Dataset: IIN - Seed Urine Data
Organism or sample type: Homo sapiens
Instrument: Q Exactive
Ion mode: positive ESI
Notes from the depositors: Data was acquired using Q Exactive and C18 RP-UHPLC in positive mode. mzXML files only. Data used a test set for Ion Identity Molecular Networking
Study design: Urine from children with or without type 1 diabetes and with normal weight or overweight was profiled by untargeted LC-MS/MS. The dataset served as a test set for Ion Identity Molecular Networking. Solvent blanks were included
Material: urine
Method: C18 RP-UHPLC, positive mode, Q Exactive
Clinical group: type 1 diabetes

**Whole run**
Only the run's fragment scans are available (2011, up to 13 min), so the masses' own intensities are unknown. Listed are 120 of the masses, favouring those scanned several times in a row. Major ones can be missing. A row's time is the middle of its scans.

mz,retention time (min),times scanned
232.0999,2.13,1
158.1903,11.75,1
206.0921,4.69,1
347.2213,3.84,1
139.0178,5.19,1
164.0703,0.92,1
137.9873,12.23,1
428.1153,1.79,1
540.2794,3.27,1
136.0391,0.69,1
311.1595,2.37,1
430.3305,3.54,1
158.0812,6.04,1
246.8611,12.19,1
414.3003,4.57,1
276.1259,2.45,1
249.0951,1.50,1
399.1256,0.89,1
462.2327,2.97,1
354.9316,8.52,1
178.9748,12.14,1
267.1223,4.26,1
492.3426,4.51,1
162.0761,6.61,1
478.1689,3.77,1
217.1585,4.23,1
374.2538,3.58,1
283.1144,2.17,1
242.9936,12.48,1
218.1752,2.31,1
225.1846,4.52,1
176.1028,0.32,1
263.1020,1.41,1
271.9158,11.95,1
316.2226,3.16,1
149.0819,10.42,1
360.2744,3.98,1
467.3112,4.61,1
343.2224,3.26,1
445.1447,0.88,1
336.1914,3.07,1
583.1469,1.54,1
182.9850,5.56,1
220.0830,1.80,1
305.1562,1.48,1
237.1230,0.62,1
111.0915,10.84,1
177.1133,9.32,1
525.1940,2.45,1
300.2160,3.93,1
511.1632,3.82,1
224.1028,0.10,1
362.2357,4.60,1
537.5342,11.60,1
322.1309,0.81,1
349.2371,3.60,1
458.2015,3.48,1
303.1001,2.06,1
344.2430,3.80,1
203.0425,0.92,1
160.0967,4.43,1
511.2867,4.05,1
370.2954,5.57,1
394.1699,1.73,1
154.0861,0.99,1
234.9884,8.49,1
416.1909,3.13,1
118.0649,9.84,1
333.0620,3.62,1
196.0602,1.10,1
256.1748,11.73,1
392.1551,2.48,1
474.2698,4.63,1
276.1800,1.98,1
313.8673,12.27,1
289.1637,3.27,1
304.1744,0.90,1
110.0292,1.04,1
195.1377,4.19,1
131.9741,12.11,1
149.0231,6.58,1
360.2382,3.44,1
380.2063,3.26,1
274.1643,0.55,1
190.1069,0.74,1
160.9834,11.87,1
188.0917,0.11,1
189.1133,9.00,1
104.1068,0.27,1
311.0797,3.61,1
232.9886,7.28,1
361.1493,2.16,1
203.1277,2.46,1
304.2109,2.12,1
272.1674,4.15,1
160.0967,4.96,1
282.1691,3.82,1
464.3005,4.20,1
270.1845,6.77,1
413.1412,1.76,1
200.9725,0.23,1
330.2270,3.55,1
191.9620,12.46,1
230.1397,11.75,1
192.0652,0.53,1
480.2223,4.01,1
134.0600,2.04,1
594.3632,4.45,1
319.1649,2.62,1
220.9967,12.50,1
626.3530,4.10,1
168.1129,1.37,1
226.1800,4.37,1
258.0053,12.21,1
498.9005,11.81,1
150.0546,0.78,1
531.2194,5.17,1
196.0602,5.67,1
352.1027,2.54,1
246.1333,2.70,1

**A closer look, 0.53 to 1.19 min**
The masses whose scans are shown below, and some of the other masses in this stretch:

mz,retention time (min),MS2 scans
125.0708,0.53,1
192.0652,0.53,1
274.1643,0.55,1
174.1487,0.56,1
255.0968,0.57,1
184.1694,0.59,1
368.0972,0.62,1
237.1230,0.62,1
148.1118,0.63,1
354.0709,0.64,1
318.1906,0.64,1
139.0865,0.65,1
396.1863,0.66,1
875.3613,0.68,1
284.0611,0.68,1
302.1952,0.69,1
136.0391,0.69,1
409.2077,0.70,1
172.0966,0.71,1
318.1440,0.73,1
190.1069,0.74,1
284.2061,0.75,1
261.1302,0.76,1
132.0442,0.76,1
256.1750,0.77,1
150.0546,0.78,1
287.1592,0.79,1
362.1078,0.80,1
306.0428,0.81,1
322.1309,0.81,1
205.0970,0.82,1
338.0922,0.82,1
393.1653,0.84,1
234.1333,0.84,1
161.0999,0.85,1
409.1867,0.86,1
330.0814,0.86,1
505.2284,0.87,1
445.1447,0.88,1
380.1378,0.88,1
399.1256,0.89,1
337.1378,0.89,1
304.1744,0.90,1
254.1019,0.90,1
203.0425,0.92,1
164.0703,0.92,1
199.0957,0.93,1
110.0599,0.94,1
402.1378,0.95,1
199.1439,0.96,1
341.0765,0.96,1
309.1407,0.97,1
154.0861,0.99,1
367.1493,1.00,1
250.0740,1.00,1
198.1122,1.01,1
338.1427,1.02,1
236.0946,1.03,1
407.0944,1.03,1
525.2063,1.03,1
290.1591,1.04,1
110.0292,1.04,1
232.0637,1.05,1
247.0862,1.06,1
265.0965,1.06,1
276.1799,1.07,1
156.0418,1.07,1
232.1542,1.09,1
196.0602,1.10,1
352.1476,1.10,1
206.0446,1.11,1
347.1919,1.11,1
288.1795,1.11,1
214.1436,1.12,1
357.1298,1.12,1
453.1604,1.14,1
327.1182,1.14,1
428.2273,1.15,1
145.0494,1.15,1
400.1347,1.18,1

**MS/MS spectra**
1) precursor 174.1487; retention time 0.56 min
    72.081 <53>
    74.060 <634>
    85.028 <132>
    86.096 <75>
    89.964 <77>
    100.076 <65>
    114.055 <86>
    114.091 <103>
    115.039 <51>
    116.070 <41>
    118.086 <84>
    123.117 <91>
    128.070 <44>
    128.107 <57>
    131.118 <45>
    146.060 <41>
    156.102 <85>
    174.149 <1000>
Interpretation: [M+H]+ of C9H19NO2; best candidate, uncertain: CC1(C)CC(O)CC(C)(C)N1O.
Fragment ions:
72.081 = C4H10N+
74.060 = C3H8NO+
85.028 = C4H5O2+
86.096 = C5H12N+ loss of C4H8O2
100.076 = C5H10NO+ loss of C4H10O
114.091 = C6H12NO+ loss of C3H8O
116.070 = C5H10NO2+ loss of C4H10
118.086 = C5H12NO2+ loss of C4H8
128.107 = C7H14NO+ loss of C2H6O
174.149 = C9H20NO2+ (precursor)
Chance of each structure for C9H19NO2 [M+H]+:
CC1(C)CC(O)CC(C)(C)N1O: 0.53
something else: 0.47

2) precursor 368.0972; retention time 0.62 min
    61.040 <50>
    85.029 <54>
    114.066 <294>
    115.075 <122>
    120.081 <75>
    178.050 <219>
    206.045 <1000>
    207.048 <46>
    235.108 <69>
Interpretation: Ion C16H18NO9+, likely [M+H]+ of C16H17NO9; structure open.
Fragment ions:
85.029 = C4H5O2+
115.075 = C6H11O2+
120.081 = C8H10N+
178.050 = C9H8NO3+
206.045 = C10H8NO4+

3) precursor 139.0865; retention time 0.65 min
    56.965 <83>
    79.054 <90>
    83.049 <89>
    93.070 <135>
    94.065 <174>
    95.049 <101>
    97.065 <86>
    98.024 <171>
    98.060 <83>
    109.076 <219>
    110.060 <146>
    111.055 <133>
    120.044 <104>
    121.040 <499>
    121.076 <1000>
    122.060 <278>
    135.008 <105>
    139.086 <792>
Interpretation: Ion C7H11N2O+, likely [M+H]+ of C7H10N2O; structure open.
Fragment ions:
79.054 = C6H7+ loss of CH4N2O
83.049 = C5H7O+ loss of C2H4N2
94.065 = C6H8N+ loss of CH3NO
95.049 = C6H7O+ loss of CH4N2
97.065 = C6H9O+ loss of CH2N2
98.060 = C5H8NO+ loss of C2H3N
109.076 = C6H9N2+ loss of CH2O
110.060 = C6H8NO+ loss of CH3N
111.055 = C5H7N2O+ loss of C2H4
121.076 = C7H9N2+ loss of H2O
122.060 = C7H8NO+ loss of NH3
139.086 = C7H11N2O+ (precursor)

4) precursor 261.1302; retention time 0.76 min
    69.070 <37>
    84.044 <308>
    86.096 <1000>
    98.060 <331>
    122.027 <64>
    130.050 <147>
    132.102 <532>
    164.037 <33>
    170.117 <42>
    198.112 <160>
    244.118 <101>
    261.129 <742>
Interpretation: By mass alone: 132.102 C6H14NO2+, 98.060 C5H8NO+, 86.096 C5H12N+, 84.044 C4H6NO+.

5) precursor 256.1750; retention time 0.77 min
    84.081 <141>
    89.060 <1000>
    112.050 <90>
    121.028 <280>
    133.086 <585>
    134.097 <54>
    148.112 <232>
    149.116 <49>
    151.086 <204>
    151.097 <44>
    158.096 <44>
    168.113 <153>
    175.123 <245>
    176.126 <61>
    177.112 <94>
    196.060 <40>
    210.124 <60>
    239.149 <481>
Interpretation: [M+NH4]+ of C10H22O6; best candidate, uncertain: pentaethylene glycol, OCCOCCOCCOCCOCCO. Likely class: Organooxygen compounds.
Fragment ions:
89.060 = C4H9O2+
133.086 = C6H13O3+
151.097 = C6H15O4+
177.112 = C8H17O4+
239.149 = C10H23O6+ loss of NH3
Chance of each structure for C10H22O6 [M+NH4]+:
pentaethylene glycol, OCCOCCOCCOCCOCCO: 0.56
something else: 0.44

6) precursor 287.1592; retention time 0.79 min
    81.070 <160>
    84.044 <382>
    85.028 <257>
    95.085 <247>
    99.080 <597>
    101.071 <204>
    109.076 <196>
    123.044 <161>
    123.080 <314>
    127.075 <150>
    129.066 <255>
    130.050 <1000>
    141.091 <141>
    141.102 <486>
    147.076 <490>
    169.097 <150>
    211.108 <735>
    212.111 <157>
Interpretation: Ion C13H23N2O5+, likely [M+H]+ of C13H22N2O5; structure open.
Fragment ions:
81.070 = C6H9+
84.044 = C4H6NO+
85.028 = C4H5O2+
95.085 = C7H11+
99.080 = C6H11O+
101.071 = C4H9N2O+
109.076 = C6H9N2+
123.044 = C7H7O2+
123.080 = C8H11O+
127.075 = C7H11O2+
129.066 = C5H9N2O2+
130.050 = C5H8NO3+
141.091 = C8H13O2+
141.102 = C7H13N2O+
147.076 = C5H11N2O3+
169.097 = C8H13N2O2+
211.108 = C10H15N2O3+ loss of C3H8O2

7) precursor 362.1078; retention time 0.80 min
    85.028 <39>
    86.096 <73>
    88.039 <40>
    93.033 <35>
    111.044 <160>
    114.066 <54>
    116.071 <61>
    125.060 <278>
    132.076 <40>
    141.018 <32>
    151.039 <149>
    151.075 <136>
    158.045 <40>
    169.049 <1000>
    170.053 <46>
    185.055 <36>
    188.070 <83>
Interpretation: Ion C14H20NO10+, likely [M+NH4]+ of C14H16O10; structure open.
Fragment ions:
111.044 = C6H7O2+
125.060 = C7H9O2+
151.039 = C8H7O3+
151.075 = C9H11O2+
158.045 = C6H8NO4+
169.049 = C8H9O4+
188.070 = C11H10NO2+

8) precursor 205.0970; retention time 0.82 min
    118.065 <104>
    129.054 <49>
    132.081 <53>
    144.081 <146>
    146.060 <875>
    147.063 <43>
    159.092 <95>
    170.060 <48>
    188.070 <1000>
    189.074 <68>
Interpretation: Tryptophan, C11H12N2O2, [M+H]+, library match (level 2). SMILES NC(Cc1c[nH]c2ccccc12)C(=O)O The spectrum does not separate it from O=C(O)CNCc1c[nH]c2ccccc12.
Fragment ions:
118.065 = C8H8N+ loss of C3H5NO2
132.081 = C9H10N+ loss of C2H3NO2
144.081 = C10H10N+ loss of CH3NO2
146.060 = C9H8NO+ loss of C2H5NO
159.092 = C10H11N2+ loss of CH2O2
170.060 = C11H8NO+ loss of H2O + NH3
188.070 = C11H10NO2+ loss of NH3

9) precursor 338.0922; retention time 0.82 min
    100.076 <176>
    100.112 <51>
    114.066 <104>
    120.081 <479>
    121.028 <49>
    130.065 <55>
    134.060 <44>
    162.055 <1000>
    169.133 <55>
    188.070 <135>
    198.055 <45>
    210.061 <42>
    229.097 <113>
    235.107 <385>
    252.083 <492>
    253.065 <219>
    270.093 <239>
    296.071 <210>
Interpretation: By mass alone: 130.065 C9H8N+, 120.081 C8H10N+, 114.066 C4H8N3O+, 100.112 C6H14N+, 100.076 C5H10NO+.

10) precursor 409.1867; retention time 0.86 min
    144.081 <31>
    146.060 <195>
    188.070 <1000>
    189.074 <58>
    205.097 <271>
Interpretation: Comes out with scan 8, and together they fit one molecule, C11H12N2O2, as [M+H]+ there and [2M+H]+ here. That would make the ion C22H25N4O4+.
Fragment ions:
146.060 = C9H8NO+
188.070 = C11H10NO2+
205.097 = C11H13N2O2+

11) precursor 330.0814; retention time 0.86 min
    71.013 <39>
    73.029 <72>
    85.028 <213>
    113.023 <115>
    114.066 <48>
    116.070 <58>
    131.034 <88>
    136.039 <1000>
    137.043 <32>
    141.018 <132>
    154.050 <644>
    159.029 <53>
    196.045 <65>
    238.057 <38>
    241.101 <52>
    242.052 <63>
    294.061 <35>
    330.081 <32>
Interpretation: Ion C13H16NO9+, likely [M+H]+ of C13H15NO9; structure open. Likely class: Organooxygen compounds.
Fragment ions:
73.029 = C3H5O2+
85.028 = C4H5O2+
113.023 = C5H5O3+
116.070 = C5H10NO2+
131.034 = C5H7O4+
136.039 = C7H6NO2+
141.018 = C6H5O4+
154.050 = C7H8NO3+
159.029 = C6H7O5+
196.045 = C5H10NO7+
242.052 = C6H12NO9+ loss of C7H4
330.081 = C13H16NO9+ (precursor)

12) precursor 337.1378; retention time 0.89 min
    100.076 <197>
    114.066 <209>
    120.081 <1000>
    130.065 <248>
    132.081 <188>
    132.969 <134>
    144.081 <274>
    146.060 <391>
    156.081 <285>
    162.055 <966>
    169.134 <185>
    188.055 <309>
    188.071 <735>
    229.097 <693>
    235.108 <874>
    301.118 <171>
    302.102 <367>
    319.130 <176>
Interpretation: Ion C16H21N2O6+, likely [M+H]+ of C16H20N2O6; structure open.
Fragment ions:
100.076 = C5H10NO+
120.081 = C8H10N+
130.065 = C9H8N+
132.081 = C9H10N+
144.081 = C10H10N+
146.060 = C9H8NO+
156.081 = C11H10N+
162.055 = C9H8NO2+
169.134 = C9H17N2O+
188.055 = C7H10NO5+
188.071 = C11H10NO2+
229.097 = C13H13N2O2+
235.108 = C12H15N2O3+
301.118 = C16H17N2O4+ loss of 2 H2O
302.102 = C16H16NO5+ loss of H2O + NH3
319.130 = C16H19N2O5+ loss of H2O

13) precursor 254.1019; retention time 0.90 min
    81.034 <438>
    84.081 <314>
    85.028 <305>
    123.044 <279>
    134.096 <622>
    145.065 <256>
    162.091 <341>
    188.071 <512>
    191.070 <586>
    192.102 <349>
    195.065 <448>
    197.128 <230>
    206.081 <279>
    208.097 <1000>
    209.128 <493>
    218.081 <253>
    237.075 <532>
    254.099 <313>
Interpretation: Composition C12H16NO5+; not identified further.
Fragment ions:
81.034 = C5H5O+
84.081 = C5H10N+
85.028 = C4H5O2+
123.044 = C7H7O2+
134.096 = C9H12N+
145.065 = C10H9O+
162.091 = C10H12NO+ loss of C2H4O4
188.071 = C11H10NO2+
191.070 = C11H11O3+ loss of CH5NO2
192.102 = C11H14NO2+ loss of CH2O3
195.065 = C10H11O4+ loss of C2H5NO
206.081 = C11H12NO3+ loss of CH4O2
208.097 = C11H14NO3+ loss of CH2O2
218.081 = C12H12NO3+ loss of 2 H2O
237.075 = C12H13O5+ loss of NH3
254.099 = C12H16NO5+ (precursor)

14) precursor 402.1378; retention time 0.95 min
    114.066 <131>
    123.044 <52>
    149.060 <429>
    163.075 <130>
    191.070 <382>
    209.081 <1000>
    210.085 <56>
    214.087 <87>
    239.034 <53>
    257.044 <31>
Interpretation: Ion C17H24NO10+, likely [M+NH4]+ of C17H20O10; structure open.
Fragment ions:
123.044 = C7H7O2+
149.060 = C9H9O2+
163.075 = C10H11O2+
191.070 = C11H11O3+
209.081 = C11H13O4+
214.087 = C13H12NO2+
Chance of each structure for C17H20O10 [M+NH4]+:
O=C1CCC(Cc2ccc(O)c(OC3OC(C(=O)O)C(O)C(O)C3O)c2)O1: 0.18
O=C1CCC(Cc2ccc(OC3OC(C(=O)O)C(O)C(O)C3O)c(O)c2)O1: 0.10
something else: 0.72

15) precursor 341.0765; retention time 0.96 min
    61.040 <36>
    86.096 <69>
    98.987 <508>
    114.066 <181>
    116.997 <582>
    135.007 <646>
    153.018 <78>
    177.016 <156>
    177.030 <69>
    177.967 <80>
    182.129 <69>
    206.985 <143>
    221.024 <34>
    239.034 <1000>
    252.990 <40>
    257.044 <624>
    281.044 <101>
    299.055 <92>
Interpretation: By mass alone: 114.066 C4H8N3O+, 86.096 C5H12N+.

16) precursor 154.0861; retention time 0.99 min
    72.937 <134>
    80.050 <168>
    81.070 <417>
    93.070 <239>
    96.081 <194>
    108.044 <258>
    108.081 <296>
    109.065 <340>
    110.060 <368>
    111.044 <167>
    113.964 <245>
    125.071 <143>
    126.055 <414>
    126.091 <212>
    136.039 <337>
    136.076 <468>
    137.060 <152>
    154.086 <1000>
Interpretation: Best ion formula, uncertain: C8H12NO2+.
Fragment ions:
80.050 = C5H6N+ loss of C3H6O2
81.070 = C6H9+ loss of C2H3NO2
93.070 = C7H9+ loss of CH3NO2
96.081 = C6H10N+ loss of C2H2O2
108.044 = C6H6NO+ loss of C2H6O
108.081 = C7H10N+ loss of CH2O2
109.065 = C7H9O+ loss of CH3NO
110.060 = C6H8NO+ loss of C2H4O
111.044 = C6H7O2+ loss of C2H5N
126.055 = C6H8NO2+ loss of C2H4
126.091 = C7H12NO+ loss of CO
136.076 = C8H10NO+ loss of H2O
137.060 = C8H9O2+ loss of NH3
154.086 = C8H12NO2+ (precursor)

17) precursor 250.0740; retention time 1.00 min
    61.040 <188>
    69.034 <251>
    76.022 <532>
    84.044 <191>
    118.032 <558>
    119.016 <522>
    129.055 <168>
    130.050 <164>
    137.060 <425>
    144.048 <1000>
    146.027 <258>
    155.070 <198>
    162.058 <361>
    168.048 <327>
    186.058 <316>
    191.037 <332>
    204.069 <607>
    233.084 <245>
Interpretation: Ion C9H16NO5S+, likely [M+H]+ of C9H15NO5S; structure open. Likely class: Carboxylic acids and derivatives.
Fragment ions:
69.034 = C4H5O+
76.022 = C2H6NS+
84.044 = C4H6NO+
118.032 = C4H8NOS+
119.016 = C4H7O2S+
129.055 = C6H9O3+
130.050 = C5H8NO3+
137.060 = C8H9O2+
144.048 = C6H10NOS+
146.027 = C5H8NO2S+
155.070 = C8H11O3+ loss of CH5NO2S
162.058 = C6H12NO2S+ loss of C3H4O3
168.048 = C8H10NOS+
186.058 = C8H12NO2S+ loss of CH2O2 + H2O
191.037 = C7H11O4S+ loss of C2H5NO
204.069 = C8H14NO3S+ loss of CH2O2
Chance of each structure for C9H15NO5S [M+H]+:
CC(=O)NC(CSCC(C)C(=O)O)C(=O)O: 0.35
3-[(2R)-2-acetamido-2-carboxyethyl]sulfanylbutanoic acid, CC(=O)NC(CSC(C)CC(=O)O)C(=O)O: 0.26
something else: 0.39

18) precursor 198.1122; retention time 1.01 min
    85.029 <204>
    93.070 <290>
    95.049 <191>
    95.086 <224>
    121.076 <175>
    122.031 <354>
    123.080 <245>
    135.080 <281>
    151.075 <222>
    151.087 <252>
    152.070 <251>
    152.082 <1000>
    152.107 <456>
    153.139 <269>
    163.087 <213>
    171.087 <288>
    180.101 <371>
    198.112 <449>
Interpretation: Composition C10H16NO3+; not identified further.
Fragment ions:
85.029 = C4H5O2+
93.070 = C7H9+
95.049 = C6H7O+
95.086 = C7H11+
123.080 = C8H11O+ loss of C2H5NO2
135.080 = C9H11O+ loss of CH5NO2
151.075 = C9H11O2+ loss of CH5NO
152.070 = C8H10NO2+ loss of C2H6O
152.107 = C9H14NO+ loss of CH2O2
180.101 = C10H14NO2+ loss of H2O
198.112 = C10H16NO3+ (precursor)

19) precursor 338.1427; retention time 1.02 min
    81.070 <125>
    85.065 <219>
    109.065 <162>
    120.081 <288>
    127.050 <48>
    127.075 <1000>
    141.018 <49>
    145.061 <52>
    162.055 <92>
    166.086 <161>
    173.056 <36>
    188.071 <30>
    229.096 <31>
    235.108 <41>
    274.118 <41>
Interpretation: Composition C13H24NO9+; not identified further.
Fragment ions:
81.070 = C6H9+
85.065 = C5H9O+
109.065 = C7H9O+
127.075 = C7H11O2+
141.018 = C6H5O4+
162.055 = C9H8NO2+
166.086 = C9H12NO2+

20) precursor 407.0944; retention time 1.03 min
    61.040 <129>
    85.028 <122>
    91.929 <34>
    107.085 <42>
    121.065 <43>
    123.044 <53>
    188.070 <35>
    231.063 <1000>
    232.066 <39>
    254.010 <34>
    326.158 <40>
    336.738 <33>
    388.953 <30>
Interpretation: Elutes with scan 14, and the two masses fit one molecule, C17H20O10, as [M+NH4]+ there and [M+Na]+ here. So this ion is probably C17H20NaO10+.
Fragment ions:
85.028 = C4H5O2+
107.085 = C8H11+
121.065 = C8H9O+
123.044 = C7H7O2+
231.063 = C11H12NaO4+

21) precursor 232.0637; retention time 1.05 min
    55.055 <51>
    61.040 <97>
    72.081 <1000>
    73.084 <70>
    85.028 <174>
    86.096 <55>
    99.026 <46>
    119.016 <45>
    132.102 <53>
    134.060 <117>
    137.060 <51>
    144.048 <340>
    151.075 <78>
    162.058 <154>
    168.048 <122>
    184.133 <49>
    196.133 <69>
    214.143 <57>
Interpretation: Appears at about the same time as scan 17, and the two masses fit one molecule, C9H15NO5S, as [M+H]+ there and [M+H-H2O]+ here. The ion is then C9H14NO4S+.
Fragment ions:
55.055 = C4H7+
72.081 = C4H10N+
85.028 = C4H5O2+
86.096 = C5H12N+
99.026 = C5H7S+
119.016 = C4H7O2S+
132.102 = C6H14NO2+ loss of C3O2S
134.060 = C8H8NO+
137.060 = C8H9O2+ loss of CH5NO2S
144.048 = C6H10NOS+ loss of C3H4O3
151.075 = C9H11O2+ loss of H3NO2S
162.058 = C6H12NO2S+ loss of C3H2O2
168.048 = C8H10NOS+ loss of CH2O2 + H2O
Chance of each structure for C9H15NO5S [M+H-H2O]+:
CC(=O)NC(CSCC(C)C(=O)O)C(=O)O: 0.07
CC(=O)NC(CSCCCC(=O)O)C(=O)O (in silico): 0.03
something else: 0.90

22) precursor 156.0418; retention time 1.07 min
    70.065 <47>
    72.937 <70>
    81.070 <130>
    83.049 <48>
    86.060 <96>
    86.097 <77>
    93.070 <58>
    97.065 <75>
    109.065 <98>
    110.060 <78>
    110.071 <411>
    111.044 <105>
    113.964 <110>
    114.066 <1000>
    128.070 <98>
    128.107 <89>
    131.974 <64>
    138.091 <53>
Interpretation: Best ion formula, uncertain: C3H11NO4P+. The call may need more than this one scan. Some main peaks are unassigned, so the spectrum may be mixed.

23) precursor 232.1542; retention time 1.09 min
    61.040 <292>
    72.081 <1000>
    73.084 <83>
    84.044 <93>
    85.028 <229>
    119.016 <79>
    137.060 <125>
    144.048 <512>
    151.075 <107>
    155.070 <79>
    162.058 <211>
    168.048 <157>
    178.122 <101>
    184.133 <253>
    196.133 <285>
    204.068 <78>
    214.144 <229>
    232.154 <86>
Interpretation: Composition C11H22NO4+; not identified further.
Fragment ions:
72.081 = C4H10N+
84.044 = C4H6NO+
85.028 = C4H5O2+
137.060 = C8H9O2+
151.075 = C9H11O2+
155.070 = C8H11O3+
178.122 = C11H16NO+ loss of 3 H2O
184.133 = C10H18NO2+ loss of CH4O2
196.133 = C11H18NO2+ loss of 2 H2O
214.144 = C11H20NO3+ loss of H2O
232.154 = C11H22NO4+ (precursor)

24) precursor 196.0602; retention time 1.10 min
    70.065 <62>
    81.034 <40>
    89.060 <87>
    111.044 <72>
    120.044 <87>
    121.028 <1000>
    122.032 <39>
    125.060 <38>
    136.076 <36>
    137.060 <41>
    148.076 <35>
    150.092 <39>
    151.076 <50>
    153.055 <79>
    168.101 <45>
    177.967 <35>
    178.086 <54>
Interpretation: Composition C9H10NO4+; not identified further.
Fragment ions:
111.044 = C6H7O2+ loss of C3H3NO2
120.044 = C7H6NO+ loss of C2H4O3
121.028 = C7H5O2+ loss of C2H5NO2
137.060 = C8H9O2+ loss of CHNO2
153.055 = C8H9O3+ loss of HNCO

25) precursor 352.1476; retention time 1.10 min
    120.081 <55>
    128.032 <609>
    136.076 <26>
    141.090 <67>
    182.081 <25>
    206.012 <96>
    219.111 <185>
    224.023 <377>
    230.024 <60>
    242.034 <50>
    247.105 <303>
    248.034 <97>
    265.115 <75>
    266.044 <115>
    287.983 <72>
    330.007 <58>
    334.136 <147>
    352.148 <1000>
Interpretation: Ion C14H23N3NaO6+, likely [M+Na]+ of C14H23N3O6; structure open.
Fragment ions:
120.081 = C8H10N+
128.032 = C3H7NNaO3+
136.076 = C8H10NO+
141.090 = C8H13O2+
182.081 = C9H12NO3+
219.111 = C10H16N2NaO2+
247.105 = C11H16N2NaO3+
265.115 = C11H18N2NaO4+ loss of C3H5NO2
334.136 = C14H21N3NaO5+ loss of H2O
352.148 = C14H23N3NaO6+ (precursor)

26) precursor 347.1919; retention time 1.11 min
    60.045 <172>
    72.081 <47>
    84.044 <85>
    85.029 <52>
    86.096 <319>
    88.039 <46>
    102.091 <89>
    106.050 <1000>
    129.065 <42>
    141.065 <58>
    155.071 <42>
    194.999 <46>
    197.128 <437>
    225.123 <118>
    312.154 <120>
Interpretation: Appears at about the same time as scan 25, and together they fit one molecule, C14H23N3O6, as [M+Na]+ there and [M+NH4]+ here. That would make the ion C14H27N4O6+.
Fragment ions:
60.045 = C2H6NO+
72.081 = C4H10N+
84.044 = C4H6NO+
85.029 = C4H5O2+
86.096 = C5H12N+
88.039 = C3H6NO2+
102.091 = C5H12NO+
106.050 = C3H8NO3+
129.065 = C5H9N2O2+
141.065 = C6H9N2O2+
155.071 = C8H11O3+
197.128 = C10H17N2O2+
225.123 = C11H17N2O3+
312.154 = C14H22N3O5+ loss of H2O + NH3
Chance of each structure:
Gln-Ile-Ser, CCC(C)C(NC(=O)C(N)CCC(N)=O)C(=O)NC(CO)C(=O)O as [M+H]+: 0.05
Gln-Leu-Ser, CC(C)CC(NC(=O)C(N)CCC(N)=O)C(=O)NC(CO)C(=O)O as [M+H]+: 0.05
CC(C)CC(NC(=O)C1CCC(=O)N1)C(=O)NC(CO)C(=O)O as [M+NH4]+ (in silico): 0.04
something else: 0.86

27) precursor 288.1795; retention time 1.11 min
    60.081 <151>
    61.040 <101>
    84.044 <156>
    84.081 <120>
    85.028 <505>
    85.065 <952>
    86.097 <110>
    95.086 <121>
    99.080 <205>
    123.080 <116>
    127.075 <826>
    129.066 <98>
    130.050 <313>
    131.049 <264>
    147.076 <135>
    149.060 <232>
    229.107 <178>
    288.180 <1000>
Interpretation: Lipid: CAR 7:1;O (C14H25NO5, [M+H]+).
Fragment ions:
60.081 = C3H10N+
84.044 = C4H6NO+
84.081 = C5H10N+
85.028 = C4H5O2+
85.065 = C5H9O+
86.097 = C5H12N+
95.086 = C7H11+
99.080 = C6H11O+
123.080 = C8H11O+
127.075 = C7H11O2+
130.050 = C5H8NO3+
131.049 = C9H7O+
149.060 = C9H9O2+
229.107 = C11H17O5+ loss of C3H9N
288.180 = C14H26NO5+ (precursor)

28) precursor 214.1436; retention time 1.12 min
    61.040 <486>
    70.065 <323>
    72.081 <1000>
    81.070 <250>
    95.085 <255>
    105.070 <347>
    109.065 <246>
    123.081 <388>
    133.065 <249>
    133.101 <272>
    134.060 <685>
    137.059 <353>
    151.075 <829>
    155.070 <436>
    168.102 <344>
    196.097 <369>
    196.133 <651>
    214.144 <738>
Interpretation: Composition C11H20NO3+; not identified further.
Fragment ions:
70.065 = C4H8N+
72.081 = C4H10N+
81.070 = C6H9+
95.085 = C7H11+
105.070 = C8H9+
109.065 = C7H9O+
123.081 = C8H11O+ loss of C3H9NO2
133.065 = C9H9O+
133.101 = C10H13+
134.060 = C8H8NO+
137.059 = C8H9O2+
151.075 = C9H11O2+
155.070 = C8H11O3+ loss of C3H9N
168.102 = C9H14NO2+ loss of C2H6O
196.133 = C11H18NO2+ loss of H2O
214.144 = C11H20NO3+ (precursor)

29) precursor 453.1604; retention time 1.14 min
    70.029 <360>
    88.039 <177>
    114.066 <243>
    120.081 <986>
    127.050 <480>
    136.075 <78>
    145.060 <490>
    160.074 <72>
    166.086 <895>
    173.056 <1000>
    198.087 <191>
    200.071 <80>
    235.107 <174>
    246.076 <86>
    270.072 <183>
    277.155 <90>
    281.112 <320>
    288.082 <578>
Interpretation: Ion C19H25N4O9+, likely [M+H]+ of C19H24N4O9; structure open.
Fragment ions:
70.029 = C3H4NO+
88.039 = C3H6NO2+
114.066 = C4H8N3O+
120.081 = C8H10N+
127.050 = C5H7N2O2+
136.075 = C8H10NO+
145.060 = C5H9N2O3+
166.086 = C9H12NO2+
173.056 = C6H9N2O4+
198.087 = C8H12N3O3+
200.071 = C12H10NO2+
235.107 = C12H15N2O3+
246.076 = C13H12NO4+
270.072 = C10H12N3O6+
277.155 = C15H21N2O3+
281.112 = C13H17N2O5+
288.082 = C10H14N3O7+
Chance of each structure for C19H24N4O9 [M+H]+:
NCC(=O)NC(CC(=O)O)C(=O)NC(CC(=O)O)C(=O)NC(Cc1ccccc1)C(=O)O (in silico): 0.07
NC(CC(=O)O)C(=O)NCC(=O)NC(CC(=O)O)C(=O)NC(Cc1ccccc1)C(=O)O (in silico): 0.04
something else: 0.89

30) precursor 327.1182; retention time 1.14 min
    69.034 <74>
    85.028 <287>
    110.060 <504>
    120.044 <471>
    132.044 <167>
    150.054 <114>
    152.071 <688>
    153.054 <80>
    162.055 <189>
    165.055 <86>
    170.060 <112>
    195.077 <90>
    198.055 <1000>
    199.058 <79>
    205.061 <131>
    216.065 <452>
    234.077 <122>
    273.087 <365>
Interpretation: Ion C14H19N2O7+, likely [M+H]+ of C14H18N2O7; structure open.
Fragment ions:
69.034 = C4H5O+
85.028 = C4H5O2+
110.060 = C6H8NO+
120.044 = C7H6NO+
132.044 = C8H6NO+
150.054 = C8H8NO2+
152.071 = C8H10NO2+
153.054 = C8H9O3+
162.055 = C9H8NO2+
165.055 = C9H9O3+
170.060 = C11H8NO+
195.077 = C9H11N2O3+
198.055 = C12H8NO2+
205.061 = C10H9N2O3+
216.065 = C12H10NO3+
234.077 = C12H12NO4+ loss of C2H7NO3
273.087 = C14H13N2O4+ loss of 3 H2O

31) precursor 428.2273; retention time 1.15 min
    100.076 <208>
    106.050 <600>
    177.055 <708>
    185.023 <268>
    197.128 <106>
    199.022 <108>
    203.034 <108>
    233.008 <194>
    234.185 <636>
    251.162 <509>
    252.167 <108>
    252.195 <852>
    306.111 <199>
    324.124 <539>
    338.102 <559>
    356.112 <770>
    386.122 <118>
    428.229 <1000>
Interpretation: Losses from the precursor: C6H8O6 to 252.195. By mass alone: 106.050 C3H8NO3+.

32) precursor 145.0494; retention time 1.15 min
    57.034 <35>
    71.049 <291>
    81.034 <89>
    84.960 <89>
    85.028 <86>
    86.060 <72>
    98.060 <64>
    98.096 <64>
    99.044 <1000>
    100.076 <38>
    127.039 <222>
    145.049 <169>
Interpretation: Composition C6H9O4+; not identified further.
Fragment ions:
71.049 = C4H7O+ loss of C2H2O3
81.034 = C5H5O+ loss of CH2O2 + H2O
85.028 = C4H5O2+ loss of C2H4O2
99.044 = C5H7O2+ loss of CH2O2
127.039 = C6H7O3+ loss of H2O
145.049 = C6H9O4+ (precursor)

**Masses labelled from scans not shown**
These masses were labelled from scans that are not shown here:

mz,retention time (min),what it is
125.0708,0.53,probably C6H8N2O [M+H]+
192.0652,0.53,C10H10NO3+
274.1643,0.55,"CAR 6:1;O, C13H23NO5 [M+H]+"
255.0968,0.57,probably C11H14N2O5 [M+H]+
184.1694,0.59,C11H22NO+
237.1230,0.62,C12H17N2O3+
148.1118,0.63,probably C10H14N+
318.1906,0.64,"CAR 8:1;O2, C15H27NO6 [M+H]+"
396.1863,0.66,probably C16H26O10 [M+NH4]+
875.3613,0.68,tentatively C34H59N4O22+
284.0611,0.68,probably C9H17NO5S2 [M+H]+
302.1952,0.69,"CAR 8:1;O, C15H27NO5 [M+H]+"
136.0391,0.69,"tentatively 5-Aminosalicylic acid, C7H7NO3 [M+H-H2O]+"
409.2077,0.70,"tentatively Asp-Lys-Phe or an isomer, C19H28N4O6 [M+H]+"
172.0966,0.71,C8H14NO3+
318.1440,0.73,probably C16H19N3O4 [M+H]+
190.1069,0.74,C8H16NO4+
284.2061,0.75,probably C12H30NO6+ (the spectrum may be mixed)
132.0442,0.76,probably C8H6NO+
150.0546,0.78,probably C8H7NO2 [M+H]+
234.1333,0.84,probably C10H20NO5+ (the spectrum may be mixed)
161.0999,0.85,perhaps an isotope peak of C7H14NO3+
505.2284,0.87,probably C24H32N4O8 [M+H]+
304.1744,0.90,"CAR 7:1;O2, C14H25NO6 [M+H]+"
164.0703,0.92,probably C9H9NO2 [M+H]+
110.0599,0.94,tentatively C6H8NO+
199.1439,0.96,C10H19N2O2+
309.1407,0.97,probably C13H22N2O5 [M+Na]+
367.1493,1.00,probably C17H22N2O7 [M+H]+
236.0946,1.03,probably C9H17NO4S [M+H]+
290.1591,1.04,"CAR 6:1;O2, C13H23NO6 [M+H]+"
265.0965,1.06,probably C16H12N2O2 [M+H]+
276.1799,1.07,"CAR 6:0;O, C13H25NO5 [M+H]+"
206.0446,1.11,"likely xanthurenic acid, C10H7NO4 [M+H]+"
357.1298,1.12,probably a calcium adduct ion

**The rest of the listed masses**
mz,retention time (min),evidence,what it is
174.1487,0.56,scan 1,"tentatively CC1(C)CC(O)CC(C)(C)N1O, C9H19NO2 [M+H]+"
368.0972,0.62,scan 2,probably C16H17NO9 [M+H]+
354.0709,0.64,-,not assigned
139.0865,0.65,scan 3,probably C7H10N2O [M+H]+
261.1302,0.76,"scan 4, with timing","probably [M+Na]+ of the molecule that gives 256.1750 (tentatively pentaethylene glycol), usually a lab contaminant"
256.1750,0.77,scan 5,"tentatively pentaethylene glycol, C10H22O6 [M+NH4]+, usually a lab contaminant"
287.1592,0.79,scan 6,probably C13H22N2O5 [M+H]+
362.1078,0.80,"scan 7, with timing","probably C14H16O10 [M+NH4]+, though it may just be [M+2Na-H]+ of the molecule that gives 318.1440 (C16H19N3O4)"
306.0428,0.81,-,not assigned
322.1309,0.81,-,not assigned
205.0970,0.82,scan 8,"putatively Tryptophan or an isomer, C11H12N2O2 [M+H]+"
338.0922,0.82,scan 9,not assigned
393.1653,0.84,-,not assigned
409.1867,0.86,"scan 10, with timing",probably [2M+H]+ of the molecule that gives 205.0970 (putatively Tryptophan or an isomer)
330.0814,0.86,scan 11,probably C13H15NO9 [M+H]+
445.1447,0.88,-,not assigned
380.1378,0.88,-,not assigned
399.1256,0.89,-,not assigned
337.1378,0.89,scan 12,probably C16H20N2O6 [M+H]+
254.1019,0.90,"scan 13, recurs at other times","C12H16NO5+ (perhaps background, or a peak's tail)"
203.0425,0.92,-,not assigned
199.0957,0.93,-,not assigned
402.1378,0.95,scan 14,probably C17H20O10 [M+NH4]+
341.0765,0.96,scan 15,not assigned
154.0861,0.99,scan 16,tentatively C8H12NO2+
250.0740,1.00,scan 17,probably C9H15NO5S [M+H]+
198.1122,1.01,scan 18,C10H16NO3+
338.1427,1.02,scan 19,C13H24NO9+
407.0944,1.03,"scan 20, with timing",probably [M+Na]+ of the molecule that gives 402.1378 (C17H20O10)
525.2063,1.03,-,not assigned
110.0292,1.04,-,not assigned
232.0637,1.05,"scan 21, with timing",probably [M+H-H2O]+ of the molecule that gives 250.0740 (C9H15NO5S)
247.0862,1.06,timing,probably [M+H-H2O]+ of the molecule that gives 265.0965 (C16H12N2O2)
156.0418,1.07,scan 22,tentatively C3H11NO4P+ (the spectrum may be mixed)
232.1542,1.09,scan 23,C11H22NO4+
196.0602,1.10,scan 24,C9H10NO4+
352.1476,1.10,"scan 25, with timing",probably [M+Na]+ of the molecule that gives 347.1919 (C14H23N3O6)
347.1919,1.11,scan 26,probably C14H23N3O6 [M+NH4]+
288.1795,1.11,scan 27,"CAR 7:1;O, C14H25NO5 [M+H]+"
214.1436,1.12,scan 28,C11H20NO3+
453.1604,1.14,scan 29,probably C19H24N4O9 [M+H]+
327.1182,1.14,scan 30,probably C14H18N2O7 [M+H]+
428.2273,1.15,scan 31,not assigned
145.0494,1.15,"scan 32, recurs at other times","C6H9O4+ (perhaps background, or a peak's tail)"
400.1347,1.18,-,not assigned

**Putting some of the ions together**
- At 0.77 min, 2 masses probably come from one molecule, tentatively pentaethylene glycol (C10H22O6), usually a lab contaminant: 256.1750 [M+NH4]+ and 261.1302 [M+Na]+.
- At 0.82 min, 2 masses probably come from one molecule, putatively Tryptophan or an isomer (C11H12N2O2): 205.0970 [M+H]+ and 409.1867 [2M+H]+.
- At 0.95 min, 2 masses probably come from one molecule, C17H20O10: 402.1378 [M+NH4]+ and 407.0944 [M+Na]+.
- At 1.00 min, 2 masses probably come from one molecule, C9H15NO5S: 250.0740 [M+H]+ and 232.0637 [M+H-H2O]+.
- At 1.06 min, 2 masses probably come from one molecule, C16H12N2O2: 265.0965 [M+H]+ and 247.0862 [M+H-H2O]+.
- At 1.11 min, 2 masses probably come from one molecule, C14H23N3O6: 347.1919 [M+NH4]+ and 352.1476 [M+Na]+.